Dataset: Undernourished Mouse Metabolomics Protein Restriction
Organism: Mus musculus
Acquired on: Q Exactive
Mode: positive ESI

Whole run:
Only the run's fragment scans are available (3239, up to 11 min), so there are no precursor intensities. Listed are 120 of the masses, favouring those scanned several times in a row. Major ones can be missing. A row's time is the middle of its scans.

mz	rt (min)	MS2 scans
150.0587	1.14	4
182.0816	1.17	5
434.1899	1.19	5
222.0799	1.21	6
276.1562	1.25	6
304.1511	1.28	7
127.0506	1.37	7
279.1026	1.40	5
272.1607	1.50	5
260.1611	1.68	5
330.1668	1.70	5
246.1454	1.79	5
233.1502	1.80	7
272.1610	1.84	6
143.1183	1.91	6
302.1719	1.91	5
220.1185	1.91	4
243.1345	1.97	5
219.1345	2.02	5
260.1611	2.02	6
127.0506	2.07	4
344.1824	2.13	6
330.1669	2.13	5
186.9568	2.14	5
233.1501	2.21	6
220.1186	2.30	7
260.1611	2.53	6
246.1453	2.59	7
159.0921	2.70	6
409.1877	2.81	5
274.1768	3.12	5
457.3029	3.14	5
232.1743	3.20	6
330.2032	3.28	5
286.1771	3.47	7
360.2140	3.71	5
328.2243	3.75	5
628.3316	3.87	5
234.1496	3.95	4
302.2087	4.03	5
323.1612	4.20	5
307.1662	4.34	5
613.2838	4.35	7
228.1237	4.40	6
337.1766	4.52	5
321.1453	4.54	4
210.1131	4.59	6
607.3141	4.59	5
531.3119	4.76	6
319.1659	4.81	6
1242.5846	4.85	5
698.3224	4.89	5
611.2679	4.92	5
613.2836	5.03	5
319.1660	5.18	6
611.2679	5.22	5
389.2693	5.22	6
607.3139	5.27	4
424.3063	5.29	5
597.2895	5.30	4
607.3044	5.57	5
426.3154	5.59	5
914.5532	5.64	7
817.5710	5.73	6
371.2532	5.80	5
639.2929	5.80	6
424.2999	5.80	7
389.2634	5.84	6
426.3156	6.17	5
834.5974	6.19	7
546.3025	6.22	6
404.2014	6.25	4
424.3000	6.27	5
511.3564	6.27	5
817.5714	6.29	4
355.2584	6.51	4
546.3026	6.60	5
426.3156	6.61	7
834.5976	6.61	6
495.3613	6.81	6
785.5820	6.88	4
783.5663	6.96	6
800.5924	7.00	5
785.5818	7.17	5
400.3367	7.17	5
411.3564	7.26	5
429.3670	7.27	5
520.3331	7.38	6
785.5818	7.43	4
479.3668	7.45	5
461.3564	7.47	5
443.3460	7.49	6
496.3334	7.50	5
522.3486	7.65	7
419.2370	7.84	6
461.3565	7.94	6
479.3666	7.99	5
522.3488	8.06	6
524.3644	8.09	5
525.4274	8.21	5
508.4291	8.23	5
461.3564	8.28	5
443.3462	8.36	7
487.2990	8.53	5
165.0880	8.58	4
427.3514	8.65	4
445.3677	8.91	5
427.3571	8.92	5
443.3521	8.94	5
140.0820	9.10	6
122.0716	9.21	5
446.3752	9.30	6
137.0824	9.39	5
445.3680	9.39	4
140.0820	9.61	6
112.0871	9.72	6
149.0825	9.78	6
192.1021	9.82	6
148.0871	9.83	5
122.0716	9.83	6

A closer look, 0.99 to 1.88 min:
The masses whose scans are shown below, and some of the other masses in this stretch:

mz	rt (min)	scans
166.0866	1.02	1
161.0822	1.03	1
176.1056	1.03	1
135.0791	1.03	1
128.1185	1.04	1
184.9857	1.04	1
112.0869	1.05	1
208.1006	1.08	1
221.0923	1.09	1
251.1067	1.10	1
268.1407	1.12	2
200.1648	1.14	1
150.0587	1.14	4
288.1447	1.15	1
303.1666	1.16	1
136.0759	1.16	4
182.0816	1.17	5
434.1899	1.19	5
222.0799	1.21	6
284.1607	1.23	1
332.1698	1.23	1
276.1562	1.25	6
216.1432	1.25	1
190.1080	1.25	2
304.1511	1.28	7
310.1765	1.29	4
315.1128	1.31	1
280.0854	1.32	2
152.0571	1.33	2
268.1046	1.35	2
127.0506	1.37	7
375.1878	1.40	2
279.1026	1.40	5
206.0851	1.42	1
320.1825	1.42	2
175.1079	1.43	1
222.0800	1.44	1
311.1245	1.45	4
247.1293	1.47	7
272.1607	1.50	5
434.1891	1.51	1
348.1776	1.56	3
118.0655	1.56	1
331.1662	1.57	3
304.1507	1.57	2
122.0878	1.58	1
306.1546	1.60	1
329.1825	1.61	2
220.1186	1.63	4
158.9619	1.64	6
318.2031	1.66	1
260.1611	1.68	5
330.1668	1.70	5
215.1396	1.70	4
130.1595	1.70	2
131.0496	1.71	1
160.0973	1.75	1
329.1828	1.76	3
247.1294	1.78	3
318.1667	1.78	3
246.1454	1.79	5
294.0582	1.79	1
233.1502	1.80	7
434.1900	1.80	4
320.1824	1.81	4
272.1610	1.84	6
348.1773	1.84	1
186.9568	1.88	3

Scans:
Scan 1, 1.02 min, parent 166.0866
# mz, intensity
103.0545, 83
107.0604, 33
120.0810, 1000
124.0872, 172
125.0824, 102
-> [M+H]+ of C9H11NO2, probably Phenylalanine, NC(Cc1ccccc1)C(=O)O. Likely class: Carboxylic acids and derivatives.
Chance of each structure for C9H11NO2 [M+H]+:
- Phenylalanine, NC(Cc1ccccc1)C(=O)O 0.87
- none of these 0.13
Peak formulas, by exact mass:
- m/z 120.0810 C8H10N+ phenylalanine immonium
- m/z 103.0545 C8H7+ (loss of CH5NO2)

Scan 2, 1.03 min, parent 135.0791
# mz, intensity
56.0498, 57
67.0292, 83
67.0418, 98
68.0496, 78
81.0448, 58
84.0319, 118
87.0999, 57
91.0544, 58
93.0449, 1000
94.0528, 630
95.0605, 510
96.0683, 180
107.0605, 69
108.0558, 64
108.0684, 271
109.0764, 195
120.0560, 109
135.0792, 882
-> Mass differences fit HCN to 108.0684. Small ions: 120.0560 C6H6N3+, 108.0558 C5H6N3+, 107.0605 C6H7N2+, 95.0605 C5H7N2+, 93.0449 C5H5N2+, 91.0544 C7H7+, 81.0448 C4H5N2+, 68.0496 C4H6N+, 67.0292 C3H3N2+. Formula: undetermined. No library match.

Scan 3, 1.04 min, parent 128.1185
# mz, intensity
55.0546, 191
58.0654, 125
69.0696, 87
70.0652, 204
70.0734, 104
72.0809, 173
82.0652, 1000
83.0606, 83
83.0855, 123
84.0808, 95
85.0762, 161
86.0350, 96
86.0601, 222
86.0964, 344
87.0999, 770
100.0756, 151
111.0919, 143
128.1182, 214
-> Best ion formula, uncertain: C6H14N3+.
Peak formulas, by exact mass:
- m/z 128.1182 C6H14N3+ (precursor)
- m/z 111.0919 C6H11N2+ (loss of NH3)
- m/z 86.0964 C5H12N+ (loss of CH2N2)
- m/z 85.0762 C4H9N2+ (loss of C2H5N)
- m/z 84.0808 C5H10N+ (loss of CH4N2)
- m/z 83.0606 C4H7N2+ (loss of C2H7N)
- m/z 82.0652 C5H8N+ (loss of CH6N2)
- m/z 72.0809 C4H10N+ (loss of C2H4N2)
- m/z 70.0652 C4H8N+ (loss of C2H6N2)
- m/z 69.0696 C5H9+ (loss of CH5N3)
- m/z 58.0654 C3H8N+ (loss of C3H6N2)
- m/z 55.0546 C4H7+ (loss of C2H7N3)

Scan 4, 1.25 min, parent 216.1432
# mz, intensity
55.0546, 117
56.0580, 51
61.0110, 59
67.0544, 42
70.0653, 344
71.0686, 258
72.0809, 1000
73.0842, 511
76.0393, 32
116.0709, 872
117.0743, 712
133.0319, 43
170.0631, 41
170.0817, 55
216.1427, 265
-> [M+H]+ of C10H18N2O3; probably Valylproline, CC(C)C(N)C(=O)N1CCCC1C(=O)O or a near isomer. Likely class: Carboxylic acids and derivatives. What was isolated is the M+1 isotope of that ion.

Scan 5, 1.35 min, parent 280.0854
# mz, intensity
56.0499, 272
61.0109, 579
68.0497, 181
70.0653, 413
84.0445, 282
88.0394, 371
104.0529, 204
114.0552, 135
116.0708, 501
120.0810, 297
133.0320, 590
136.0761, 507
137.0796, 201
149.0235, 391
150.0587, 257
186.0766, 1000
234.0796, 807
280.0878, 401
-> C10H18NO6S+; most likely C10H17NO6S as [M+H]+. No structure assigned. Likely class: Carboxylic acids and derivatives.
Peak formulas, by exact mass:
- m/z 280.0878 C10H18NO6S+ (precursor)
- m/z 234.0796 C9H16NO4S+ (loss of CH2O2)
- m/z 186.0766 C8H12NO4+ (loss of C2H6O2S)
- m/z 150.0587 C5H12NO2S+
- m/z 149.0235 C8H5O3+
- m/z 136.0761 C8H10NO+
- m/z 133.0320 C5H9O2S+
- m/z 120.0810 C8H10N+
- m/z 116.0708 C5H10NO2+
- m/z 114.0552 C5H8NO2+
- m/z 104.0529 C4H10NS+
- m/z 88.0394 C3H6NO2+
- m/z 84.0445 C4H6NO+
- m/z 70.0653 C4H8N+
- m/z 68.0497 C4H6N+
- m/z 61.0109 C2H5S+
- m/z 56.0499 C3H6N+

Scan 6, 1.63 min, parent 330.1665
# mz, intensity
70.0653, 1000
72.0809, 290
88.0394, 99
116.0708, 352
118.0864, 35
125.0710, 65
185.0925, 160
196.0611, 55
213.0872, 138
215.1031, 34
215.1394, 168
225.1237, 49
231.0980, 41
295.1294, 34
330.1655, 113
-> Tentatively Asp-Pro-Val, CC(C)C(NC(=O)C1CCCN1C(=O)C(N)CC(=O)O)C(=O)O or a related isomer (C14H23N3O6, [M+H]+).
Peak formulas, by exact mass:
- m/z 330.1655 C14H24N3O6+ (precursor)
- m/z 231.0980 C9H15N2O5+ (loss of C5H9NO)
- m/z 225.1237 C11H17N2O3+
- m/z 215.1394 C10H19N2O3+
- m/z 213.0872 C9H13N2O4+
- m/z 196.0611 C9H10NO4+
- m/z 185.0925 C8H13N2O3+
- m/z 125.0710 C6H9N2O+
- m/z 116.0708 C5H10NO2+
- m/z 88.0394 C3H6NO2+
- m/z 72.0809 C4H10N+
- m/z 70.0653 C4H8N+

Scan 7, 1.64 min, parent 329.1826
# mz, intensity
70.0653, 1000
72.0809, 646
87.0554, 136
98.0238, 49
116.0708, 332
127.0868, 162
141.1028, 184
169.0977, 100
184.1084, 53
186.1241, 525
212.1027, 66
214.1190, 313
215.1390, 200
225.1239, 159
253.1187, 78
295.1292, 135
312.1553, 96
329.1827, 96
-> Tentatively Asn-Val-Pro, CC(C)C(NC(=O)C(N)CC(N)=O)C(=O)N1CCCC1C(=O)O or a related isomer (C14H24N4O5, [M+H]+). Likely class: Carboxylic acids and derivatives.
Peak formulas, by exact mass:
- m/z 329.1827 C14H25N4O5+ (precursor)
- m/z 312.1553 C14H22N3O5+ (loss of NH3)
- m/z 253.1187 C12H17N2O4+ (loss of C2H8N2O)
- m/z 225.1239 C11H17N2O3+
- m/z 215.1390 C10H19N2O3+
- m/z 214.1190 C9H16N3O3+
- m/z 212.1027 C9H14N3O3+
- m/z 186.1241 C8H16N3O2+
- m/z 184.1084 C8H14N3O2+
- m/z 169.0977 C8H13N2O2+
- m/z 141.1028 C7H13N2O+
- m/z 127.0868 C6H11N2O+
- m/z 116.0708 C5H10NO2+
- m/z 98.0238 C4H4NO2+
- m/z 87.0554 C3H7N2O+
- m/z 72.0809 C4H10N+
- m/z 70.0653 C4H8N+

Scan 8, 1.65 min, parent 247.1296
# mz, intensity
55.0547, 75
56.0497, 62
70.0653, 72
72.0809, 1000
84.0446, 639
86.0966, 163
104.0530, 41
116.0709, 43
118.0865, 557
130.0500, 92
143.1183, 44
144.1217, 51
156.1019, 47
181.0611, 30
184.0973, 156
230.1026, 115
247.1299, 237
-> Tentatively gamma-glutamylvaline, CC(C)C(NC(=O)CCC(N)C(=O)O)C(=O)O (C10H18N2O5, [M+H]+). Likely class: Carboxylic acids and derivatives.
Chance of each structure for C10H18N2O5 [M+H]+:
- gamma-glutamylvaline, CC(C)C(NC(=O)CCC(N)C(=O)O)C(=O)O 0.70
- 2-amino-5-[[(1S)-1-carboxybutyl]amino]-5-oxopentanoic acid, CCCC(NC(=O)CCC(N)C(=O)O)C(=O)O 0.04
- none of these 0.26
Peak formulas, by exact mass:
- m/z 247.1299 C10H19N2O5+ (precursor)
- m/z 230.1026 C10H16NO5+ (loss of NH3)
- m/z 184.0973 C9H14NO3+ (loss of CH5NO2)
- m/z 156.1019 C8H14NO2+ (loss of C2H5NO3)
- m/z 143.1183 C7H15N2O+
- m/z 130.0500 C5H8NO3+
- m/z 118.0865 C5H12NO2+
- m/z 116.0709 C5H10NO2+
- m/z 86.0966 C5H12N+
- m/z 84.0446 C4H6NO+
- m/z 72.0809 C4H10N+
- m/z 70.0653 C4H8N+
- m/z 56.0497 C3H6N+
- m/z 55.0547 C4H7+

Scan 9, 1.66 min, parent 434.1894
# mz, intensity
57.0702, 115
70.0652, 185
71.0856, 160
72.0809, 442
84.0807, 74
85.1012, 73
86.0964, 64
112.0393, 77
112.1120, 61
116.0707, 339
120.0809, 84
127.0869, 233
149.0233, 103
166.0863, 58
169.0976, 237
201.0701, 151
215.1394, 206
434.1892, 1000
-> C17H32N5O4S2+; most likely C17H31N5O4S2 as [M+H]+. No structure assigned. A better scan would help confirm this.
Peak formulas, by exact mass:
- m/z 434.1892 C17H32N5O4S2+ (precursor)
- m/z 215.1394 C10H19N2O3+
- m/z 169.0976 C8H13N2O2+
- m/z 166.0863 C9H12NO2+
- m/z 149.0233 C8H5O3+
- m/z 127.0869 C6H11N2O+
- m/z 120.0809 C8H10N+
- m/z 116.0707 C5H10NO2+
- m/z 112.1120 C7H14N+
- m/z 112.0393 C5H6NO2+
- m/z 86.0964 C5H12N+
- m/z 85.1012 C6H13+
- m/z 84.0807 C5H10N+
- m/z 72.0809 C4H10N+
- m/z 71.0856 C5H11+
- m/z 70.0652 C4H8N+
- m/z 57.0702 C4H9+

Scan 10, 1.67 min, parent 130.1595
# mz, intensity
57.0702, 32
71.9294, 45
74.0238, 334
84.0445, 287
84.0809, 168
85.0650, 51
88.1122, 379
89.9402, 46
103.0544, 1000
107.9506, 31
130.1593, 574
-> Best ion formula, uncertain: C8H20N+. Much of the strong signal is not assigned to this ion.

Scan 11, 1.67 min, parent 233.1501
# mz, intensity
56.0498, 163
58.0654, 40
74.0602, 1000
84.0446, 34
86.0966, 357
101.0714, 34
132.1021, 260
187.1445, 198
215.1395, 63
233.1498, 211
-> C10H21N2O4+; most likely C10H20N2O4 as [M+H]+. No structure assigned. Likely class: Carboxylic acids and derivatives.
Peak formulas, by exact mass:
- m/z 233.1498 C10H21N2O4+ (precursor)
- m/z 215.1395 C10H19N2O3+ (loss of H2O)
- m/z 187.1445 C9H19N2O2+ (loss of CH2O2)
- m/z 132.1021 C6H14NO2+
- m/z 86.0966 C5H12N+
- m/z 74.0602 C3H8NO+
- m/z 56.0498 C3H6N+

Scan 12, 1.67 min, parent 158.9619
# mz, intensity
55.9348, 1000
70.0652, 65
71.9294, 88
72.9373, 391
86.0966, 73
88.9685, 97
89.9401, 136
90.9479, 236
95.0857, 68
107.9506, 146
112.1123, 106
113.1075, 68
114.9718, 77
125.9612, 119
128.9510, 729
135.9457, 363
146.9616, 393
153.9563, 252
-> Reads as salt cluster ion.

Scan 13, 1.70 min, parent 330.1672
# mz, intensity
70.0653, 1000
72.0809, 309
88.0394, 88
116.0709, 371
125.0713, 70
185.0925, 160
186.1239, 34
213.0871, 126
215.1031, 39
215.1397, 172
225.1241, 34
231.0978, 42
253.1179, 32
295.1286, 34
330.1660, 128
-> Tentatively Asp-Pro-Val, CC(C)C(NC(=O)C1CCCN1C(=O)C(N)CC(=O)O)C(=O)O or a related isomer (C14H23N3O6, [M+H]+).
Peak formulas, by exact mass:
- m/z 330.1660 C14H24N3O6+ (precursor)
- m/z 231.0978 C9H15N2O5+ (loss of C5H9NO)
- m/z 215.1397 C10H19N2O3+
- m/z 213.0871 C9H13N2O4+
- m/z 185.0925 C8H13N2O3+
- m/z 125.0713 C6H9N2O+
- m/z 116.0709 C5H10NO2+
- m/z 88.0394 C3H6NO2+
- m/z 72.0809 C4H10N+
- m/z 70.0653 C4H8N+

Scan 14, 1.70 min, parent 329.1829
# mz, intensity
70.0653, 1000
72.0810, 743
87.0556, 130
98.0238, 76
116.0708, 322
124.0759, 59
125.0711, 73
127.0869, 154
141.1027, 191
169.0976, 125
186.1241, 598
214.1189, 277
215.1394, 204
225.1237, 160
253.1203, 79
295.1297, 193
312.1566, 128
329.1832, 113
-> Tentatively Asn-Val-Pro, CC(C)C(NC(=O)C(N)CC(N)=O)C(=O)N1CCCC1C(=O)O or a related isomer (C14H24N4O5, [M+H]+). Likely class: Carboxylic acids and derivatives.
Peak formulas, by exact mass:
- m/z 329.1832 C14H25N4O5+ (precursor)
- m/z 312.1566 C14H22N3O5+ (loss of NH3)
- m/z 225.1237 C11H17N2O3+
- m/z 215.1394 C10H19N2O3+
- m/z 214.1189 C9H16N3O3+
- m/z 186.1241 C8H16N3O2+
- m/z 169.0976 C8H13N2O2+
- m/z 141.1027 C7H13N2O+
- m/z 127.0869 C6H11N2O+
- m/z 125.0711 C6H9N2O+
- m/z 124.0759 C7H10NO+
- m/z 116.0708 C5H10NO2+
- m/z 98.0238 C4H4NO2+
- m/z 87.0556 C3H7N2O+
- m/z 72.0810 C4H10N+
- m/z 70.0653 C4H8N+

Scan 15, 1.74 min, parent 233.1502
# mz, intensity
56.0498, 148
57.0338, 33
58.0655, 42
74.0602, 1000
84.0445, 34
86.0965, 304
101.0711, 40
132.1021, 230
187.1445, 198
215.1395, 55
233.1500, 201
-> C10H21N2O4+; most likely C10H20N2O4 as [M+H]+. No structure assigned. Likely class: Carboxylic acids and derivatives.
Peak formulas, by exact mass:
- m/z 233.1500 C10H21N2O4+ (precursor)
- m/z 215.1395 C10H19N2O3+ (loss of H2O)
- m/z 187.1445 C9H19N2O2+ (loss of CH2O2)
- m/z 132.1021 C6H14NO2+
- m/z 101.0711 C4H9N2O+
- m/z 86.0965 C5H12N+
- m/z 74.0602 C3H8NO+
- m/z 58.0655 C3H8N+
- m/z 56.0498 C3H6N+

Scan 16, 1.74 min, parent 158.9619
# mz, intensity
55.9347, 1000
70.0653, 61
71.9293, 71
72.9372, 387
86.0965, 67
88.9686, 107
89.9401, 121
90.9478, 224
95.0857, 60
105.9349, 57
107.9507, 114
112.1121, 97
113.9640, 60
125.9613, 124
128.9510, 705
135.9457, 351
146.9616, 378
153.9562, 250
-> Reads as salt cluster ion.

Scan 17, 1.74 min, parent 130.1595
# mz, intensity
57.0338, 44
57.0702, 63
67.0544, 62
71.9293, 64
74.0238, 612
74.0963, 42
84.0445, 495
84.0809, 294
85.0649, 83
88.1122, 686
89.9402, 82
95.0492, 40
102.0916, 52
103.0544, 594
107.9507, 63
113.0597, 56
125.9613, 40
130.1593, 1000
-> Best ion formula, uncertain: C8H20N+. Much of the strong signal is not assigned to this ion.

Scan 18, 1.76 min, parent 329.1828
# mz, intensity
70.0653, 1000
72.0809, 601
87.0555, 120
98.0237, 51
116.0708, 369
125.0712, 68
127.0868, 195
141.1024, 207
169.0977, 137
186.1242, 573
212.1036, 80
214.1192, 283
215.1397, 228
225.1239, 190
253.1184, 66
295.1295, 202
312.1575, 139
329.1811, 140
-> Tentatively Asn-Val-Pro, CC(C)C(NC(=O)C(N)CC(N)=O)C(=O)N1CCCC1C(=O)O or a related isomer (C14H24N4O5, [M+H]+).
Peak formulas, by exact mass:
- m/z 329.1811 C14H25N4O5+ (precursor)
- m/z 253.1184 C12H17N2O4+ (loss of C2H8N2O)
- m/z 225.1239 C11H17N2O3+
- m/z 215.1397 C10H19N2O3+
- m/z 214.1192 C9H16N3O3+
- m/z 212.1036 C9H14N3O3+
- m/z 186.1242 C8H16N3O2+
- m/z 169.0977 C8H13N2O2+
- m/z 141.1024 C7H13N2O+
- m/z 127.0868 C6H11N2O+
- m/z 125.0712 C6H9N2O+
- m/z 116.0708 C5H10NO2+
- m/z 98.0237 C4H4NO2+
- m/z 87.0555 C3H7N2O+
- m/z 72.0809 C4H10N+
- m/z 70.0653 C4H8N+

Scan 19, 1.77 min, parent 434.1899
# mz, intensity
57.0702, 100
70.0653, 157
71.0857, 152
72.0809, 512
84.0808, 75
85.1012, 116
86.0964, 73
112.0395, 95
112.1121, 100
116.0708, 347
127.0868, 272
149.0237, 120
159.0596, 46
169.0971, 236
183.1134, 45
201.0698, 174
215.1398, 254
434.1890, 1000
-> Best ion formula, uncertain: C17H32N5O4S2+. A better scan would help confirm this.
Peak formulas, by exact mass:
- m/z 434.1890 C17H32N5O4S2+ (precursor)
- m/z 215.1398 C10H19N2O3+
- m/z 183.1134 C9H15N2O2+
- m/z 169.0971 C8H13N2O2+
- m/z 159.0596 C6H11N2OS+
- m/z 149.0237 C8H5O3+
- m/z 127.0868 C6H11N2O+
- m/z 116.0708 C5H10NO2+
- m/z 112.1121 C7H14N+
- m/z 112.0395 C5H6NO2+
- m/z 86.0964 C5H12N+
- m/z 85.1012 C6H13+
- m/z 84.0808 C5H10N+
- m/z 72.0809 C4H10N+
- m/z 71.0857 C5H11+
- m/z 70.0653 C4H8N+
- m/z 57.0702 C4H9+

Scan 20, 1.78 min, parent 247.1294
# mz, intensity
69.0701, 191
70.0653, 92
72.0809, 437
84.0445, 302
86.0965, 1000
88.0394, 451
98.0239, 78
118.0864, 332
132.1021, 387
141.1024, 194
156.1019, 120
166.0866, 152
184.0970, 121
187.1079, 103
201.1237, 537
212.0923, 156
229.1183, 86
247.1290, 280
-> C10H19N2O5+; most likely C10H18N2O5 as [M+H]+. No structure assigned.
Peak formulas, by exact mass:
- m/z 247.1290 C10H19N2O5+ (precursor)
- m/z 229.1183 C10H17N2O4+ (loss of H2O)
- m/z 212.0923 C10H14NO4+ (loss of H2O + NH3)
- m/z 201.1237 C9H17N2O3+ (loss of CH2O2)
- m/z 187.1079 C8H15N2O3+ (loss of C2H4O2)
- m/z 184.0970 C9H14NO3+ (loss of CH5NO2)
- m/z 166.0866 C9H12NO2+
- m/z 156.1019 C8H14NO2+ (loss of C2H5NO3)
- m/z 141.1024 C7H13N2O+
- m/z 132.1021 C6H14NO2+
- m/z 118.0864 C5H12NO2+
- m/z 98.0239 C4H4NO2+
- m/z 88.0394 C3H6NO2+
- m/z 86.0965 C5H12N+
- m/z 84.0445 C4H6NO+
- m/z 72.0809 C4H10N+
- m/z 70.0653 C4H8N+
- m/z 69.0701 C5H9+

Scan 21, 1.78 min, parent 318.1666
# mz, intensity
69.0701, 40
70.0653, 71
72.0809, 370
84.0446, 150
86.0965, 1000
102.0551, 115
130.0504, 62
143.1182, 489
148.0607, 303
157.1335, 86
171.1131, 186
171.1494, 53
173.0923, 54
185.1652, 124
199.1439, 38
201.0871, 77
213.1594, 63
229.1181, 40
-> Tentatively Leu-Gly-Glu, CC(C)CC(N)C(=O)NCC(=O)NC(CCC(=O)O)C(=O)O or a related isomer (C13H23N3O6, [M+H]+). Likely class: Polypeptides.
Peak formulas, by exact mass:
- m/z 213.1594 C11H21N2O2+
- m/z 201.0871 C8H13N2O4+
- m/z 185.1652 C10H21N2O+
- m/z 173.0923 C7H13N2O3+
- m/z 171.1494 C9H19N2O+
- m/z 171.1131 C8H15N2O2+
- m/z 157.1335 C8H17N2O+
- m/z 148.0607 C5H10NO4+
- m/z 143.1182 C7H15N2O+
- m/z 130.0504 C5H8NO3+
- m/z 102.0551 C4H8NO2+
- m/z 86.0965 C5H12N+
- m/z 84.0446 C4H6NO+
- m/z 72.0809 C4H10N+
- m/z 70.0653 C4H8N+
- m/z 69.0701 C5H9+

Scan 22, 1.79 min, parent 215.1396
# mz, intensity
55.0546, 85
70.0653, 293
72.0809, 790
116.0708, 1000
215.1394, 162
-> [M+H]+ of C10H18N2O3; probably Valylproline, CC(C)C(N)C(=O)N1CCCC1C(=O)O or a near isomer. Likely class: Carboxylic acids and derivatives.
Peak formulas, by exact mass:
- m/z 215.1394 C10H19N2O3+ (precursor)
- m/z 116.0708 C5H10NO2+ (loss of C5H9NO)
- m/z 72.0809 C4H10N+
- m/z 70.0653 C4H8N+
- m/z 55.0546 C4H7+

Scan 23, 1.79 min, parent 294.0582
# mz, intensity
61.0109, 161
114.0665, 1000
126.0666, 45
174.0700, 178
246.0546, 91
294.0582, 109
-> Small ions: 114.0665 C4H8N3O+. Ranked ion formulas (unconfirmed): C9H16N3O4S2+, score 0.48. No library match.

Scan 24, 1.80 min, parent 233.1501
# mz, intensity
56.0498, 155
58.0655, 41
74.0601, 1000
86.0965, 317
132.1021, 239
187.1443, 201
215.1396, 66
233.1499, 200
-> C10H21N2O4+; most likely C10H20N2O4 as [M+H]+. No structure assigned. Likely class: Carboxylic acids and derivatives.
Peak formulas, by exact mass:
- m/z 233.1499 C10H21N2O4+ (precursor)
- m/z 215.1396 C10H19N2O3+ (loss of H2O)
- m/z 187.1443 C9H19N2O2+ (loss of CH2O2)
- m/z 132.1021 C6H14NO2+
- m/z 86.0965 C5H12N+
- m/z 74.0601 C3H8NO+
- m/z 58.0655 C3H8N+
- m/z 56.0498 C3H6N+

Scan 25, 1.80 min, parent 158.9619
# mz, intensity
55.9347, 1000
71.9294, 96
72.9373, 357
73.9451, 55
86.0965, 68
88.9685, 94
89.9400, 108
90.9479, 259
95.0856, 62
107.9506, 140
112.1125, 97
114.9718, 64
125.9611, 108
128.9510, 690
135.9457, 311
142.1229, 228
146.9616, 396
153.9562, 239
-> Reads as salt cluster ion.

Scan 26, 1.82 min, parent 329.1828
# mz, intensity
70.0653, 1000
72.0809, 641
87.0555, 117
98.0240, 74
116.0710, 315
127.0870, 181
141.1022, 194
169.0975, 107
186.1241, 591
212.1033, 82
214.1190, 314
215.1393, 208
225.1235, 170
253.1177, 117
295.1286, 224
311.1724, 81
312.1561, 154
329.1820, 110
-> Tentatively Asn-Val-Pro, CC(C)C(NC(=O)C(N)CC(N)=O)C(=O)N1CCCC1C(=O)O or a related isomer (C14H24N4O5, [M+H]+). Likely class: Carboxylic acids and derivatives.
Peak formulas, by exact mass:
- m/z 329.1820 C14H25N4O5+ (precursor)
- m/z 312.1561 C14H22N3O5+ (loss of NH3)
- m/z 311.1724 C14H23N4O4+ (loss of H2O)
- m/z 253.1177 C12H17N2O4+ (loss of C2H8N2O)
- m/z 225.1235 C11H17N2O3+
- m/z 215.1393 C10H19N2O3+
- m/z 214.1190 C9H16N3O3+
- m/z 212.1033 C9H14N3O3+
- m/z 186.1241 C8H16N3O2+
- m/z 169.0975 C8H13N2O2+
- m/z 141.1022 C7H13N2O+
- m/z 127.0870 C6H11N2O+
- m/z 116.0710 C5H10NO2+
- m/z 98.0240 C4H4NO2+
- m/z 87.0555 C3H7N2O+
- m/z 72.0809 C4H10N+
- m/z 70.0653 C4H8N+

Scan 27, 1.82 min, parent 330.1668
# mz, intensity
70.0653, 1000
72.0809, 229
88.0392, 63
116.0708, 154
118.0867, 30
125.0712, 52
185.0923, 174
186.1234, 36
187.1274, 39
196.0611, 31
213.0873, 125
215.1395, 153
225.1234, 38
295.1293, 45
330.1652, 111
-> Tentatively Asp-Pro-Val, CC(C)C(NC(=O)C1CCCN1C(=O)C(N)CC(=O)O)C(=O)O or a related isomer (C14H23N3O6, [M+H]+).
Peak formulas, by exact mass:
- m/z 330.1652 C14H24N3O6+ (precursor)
- m/z 295.1293 C14H19N2O5+ (loss of H2O + NH3)
- m/z 215.1395 C10H19N2O3+
- m/z 213.0873 C9H13N2O4+
- m/z 185.0923 C8H13N2O3+
- m/z 125.0712 C6H9N2O+
- m/z 116.0708 C5H10NO2+
- m/z 88.0392 C3H6NO2+
- m/z 72.0809 C4H10N+
- m/z 70.0653 C4H8N+

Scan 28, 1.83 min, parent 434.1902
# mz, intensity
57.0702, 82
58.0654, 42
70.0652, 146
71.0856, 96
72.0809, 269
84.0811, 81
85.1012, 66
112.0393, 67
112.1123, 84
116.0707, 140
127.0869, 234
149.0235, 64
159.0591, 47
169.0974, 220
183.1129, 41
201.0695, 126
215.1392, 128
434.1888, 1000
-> Best ion formula, uncertain: C17H32N5O4S2+.
Peak formulas, by exact mass:
- m/z 434.1888 C17H32N5O4S2+ (precursor)
- m/z 215.1392 C10H19N2O3+
- m/z 183.1129 C9H15N2O2+
- m/z 169.0974 C8H13N2O2+
- m/z 159.0591 C6H11N2OS+
- m/z 149.0235 C8H5O3+
- m/z 127.0869 C6H11N2O+
- m/z 116.0707 C5H10NO2+
- m/z 112.1123 C7H14N+
- m/z 112.0393 C5H6NO2+
- m/z 85.1012 C6H13+
- m/z 84.0811 C5H10N+
- m/z 72.0809 C4H10N+
- m/z 71.0856 C5H11+
- m/z 70.0652 C4H8N+
- m/z 58.0654 C3H8N+
- m/z 57.0702 C4H9+

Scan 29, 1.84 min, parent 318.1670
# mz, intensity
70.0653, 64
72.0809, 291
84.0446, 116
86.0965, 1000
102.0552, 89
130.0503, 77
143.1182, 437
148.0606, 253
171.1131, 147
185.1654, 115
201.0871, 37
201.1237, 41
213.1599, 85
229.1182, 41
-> Tentatively Leu-Gly-Glu, CC(C)CC(N)C(=O)NCC(=O)NC(CCC(=O)O)C(=O)O or a related isomer (C13H23N3O6, [M+H]+). Likely class: Polypeptides.
Peak formulas, by exact mass:
- m/z 229.1182 C10H17N2O4+ (loss of C3H7NO2)
- m/z 213.1599 C11H21N2O2+
- m/z 201.1237 C9H17N2O3+
- m/z 185.1654 C10H21N2O+
- m/z 171.1131 C8H15N2O2+
- m/z 148.0606 C5H10NO4+
- m/z 143.1182 C7H15N2O+
- m/z 130.0503 C5H8NO3+
- m/z 102.0552 C4H8NO2+
- m/z 86.0965 C5H12N+
- m/z 84.0446 C4H6NO+
- m/z 72.0809 C4H10N+
- m/z 70.0653 C4H8N+

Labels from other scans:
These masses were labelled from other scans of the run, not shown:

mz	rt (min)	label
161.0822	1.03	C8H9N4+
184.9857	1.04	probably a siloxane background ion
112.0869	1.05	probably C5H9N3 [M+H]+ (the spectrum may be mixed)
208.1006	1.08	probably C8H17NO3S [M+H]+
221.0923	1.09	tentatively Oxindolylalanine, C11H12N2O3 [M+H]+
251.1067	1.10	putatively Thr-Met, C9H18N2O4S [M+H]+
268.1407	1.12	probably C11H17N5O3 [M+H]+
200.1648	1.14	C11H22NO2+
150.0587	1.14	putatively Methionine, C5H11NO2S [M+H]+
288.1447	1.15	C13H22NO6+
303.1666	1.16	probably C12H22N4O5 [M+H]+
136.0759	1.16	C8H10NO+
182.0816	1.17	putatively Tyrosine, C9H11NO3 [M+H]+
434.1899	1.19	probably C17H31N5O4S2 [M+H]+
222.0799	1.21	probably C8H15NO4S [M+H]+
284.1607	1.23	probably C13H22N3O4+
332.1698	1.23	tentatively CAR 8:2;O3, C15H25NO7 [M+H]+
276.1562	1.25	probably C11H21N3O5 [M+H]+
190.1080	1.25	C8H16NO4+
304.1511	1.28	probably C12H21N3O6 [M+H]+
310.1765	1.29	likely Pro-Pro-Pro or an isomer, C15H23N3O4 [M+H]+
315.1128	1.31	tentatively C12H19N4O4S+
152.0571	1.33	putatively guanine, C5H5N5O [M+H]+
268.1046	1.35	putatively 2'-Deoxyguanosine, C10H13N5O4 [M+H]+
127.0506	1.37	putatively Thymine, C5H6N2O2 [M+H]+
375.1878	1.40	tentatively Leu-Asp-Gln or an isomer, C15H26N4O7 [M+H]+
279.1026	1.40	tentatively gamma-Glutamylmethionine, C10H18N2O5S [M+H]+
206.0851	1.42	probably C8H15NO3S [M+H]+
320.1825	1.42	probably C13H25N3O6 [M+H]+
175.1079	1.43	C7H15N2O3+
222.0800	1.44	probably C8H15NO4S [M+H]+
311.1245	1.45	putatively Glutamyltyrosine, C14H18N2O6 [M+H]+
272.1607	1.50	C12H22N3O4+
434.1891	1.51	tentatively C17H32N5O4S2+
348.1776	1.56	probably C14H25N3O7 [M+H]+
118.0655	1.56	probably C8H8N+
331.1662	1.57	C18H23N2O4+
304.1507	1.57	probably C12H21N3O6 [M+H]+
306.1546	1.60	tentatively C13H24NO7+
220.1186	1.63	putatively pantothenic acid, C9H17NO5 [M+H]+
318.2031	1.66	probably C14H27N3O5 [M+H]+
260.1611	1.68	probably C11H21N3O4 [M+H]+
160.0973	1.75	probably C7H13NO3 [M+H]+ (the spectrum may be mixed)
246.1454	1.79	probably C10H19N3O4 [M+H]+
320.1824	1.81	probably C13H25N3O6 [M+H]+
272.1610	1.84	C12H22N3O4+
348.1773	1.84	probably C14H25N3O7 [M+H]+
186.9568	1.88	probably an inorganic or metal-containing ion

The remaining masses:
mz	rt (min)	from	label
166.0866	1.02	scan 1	likely Phenylalanine, C9H11NO2 [M+H]+
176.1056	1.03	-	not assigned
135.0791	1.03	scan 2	not assigned
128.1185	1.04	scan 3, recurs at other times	tentatively C6H14N3+ (perhaps background, or a peak's tail)
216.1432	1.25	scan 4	perhaps an isotope peak of C10H19N2O3+
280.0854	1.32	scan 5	probably C10H17NO6S [M+H]+
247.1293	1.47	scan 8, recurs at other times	tentatively gamma-glutamylvaline, C10H18N2O5 [M+H]+ (perhaps background, or a peak's tail)
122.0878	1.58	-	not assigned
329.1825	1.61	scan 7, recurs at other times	tentatively Asn-Val-Pro or an isomer, C14H24N4O5 [M+H]+ (perhaps background, or a peak's tail)
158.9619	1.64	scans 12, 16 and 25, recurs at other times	probably a salt cluster ion (perhaps background, or a peak's tail)
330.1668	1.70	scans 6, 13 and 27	tentatively Asp-Pro-Val or an isomer, C14H23N3O6 [M+H]+
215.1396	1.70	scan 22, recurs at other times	likely Valylproline or an isomer, C10H18N2O3 [M+H]+ (perhaps background, or a peak's tail)
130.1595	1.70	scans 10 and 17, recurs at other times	tentatively C8H20N+ (the spectrum may be mixed) (perhaps background, or a peak's tail)
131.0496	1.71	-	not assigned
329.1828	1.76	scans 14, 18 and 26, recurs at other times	tentatively Asn-Val-Pro or an isomer, C14H24N4O5 [M+H]+ (perhaps background, or a peak's tail)
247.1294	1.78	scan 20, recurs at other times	probably C10H18N2O5 [M+H]+ (perhaps background, or a peak's tail)
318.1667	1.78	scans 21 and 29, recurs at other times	tentatively Leu-Gly-Glu or an isomer, C13H23N3O6 [M+H]+ (perhaps background, or a peak's tail)
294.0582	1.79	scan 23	not assigned
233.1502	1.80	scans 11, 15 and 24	probably C10H20N2O4 [M+H]+
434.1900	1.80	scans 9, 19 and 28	probably C17H31N5O4S2 [M+H]+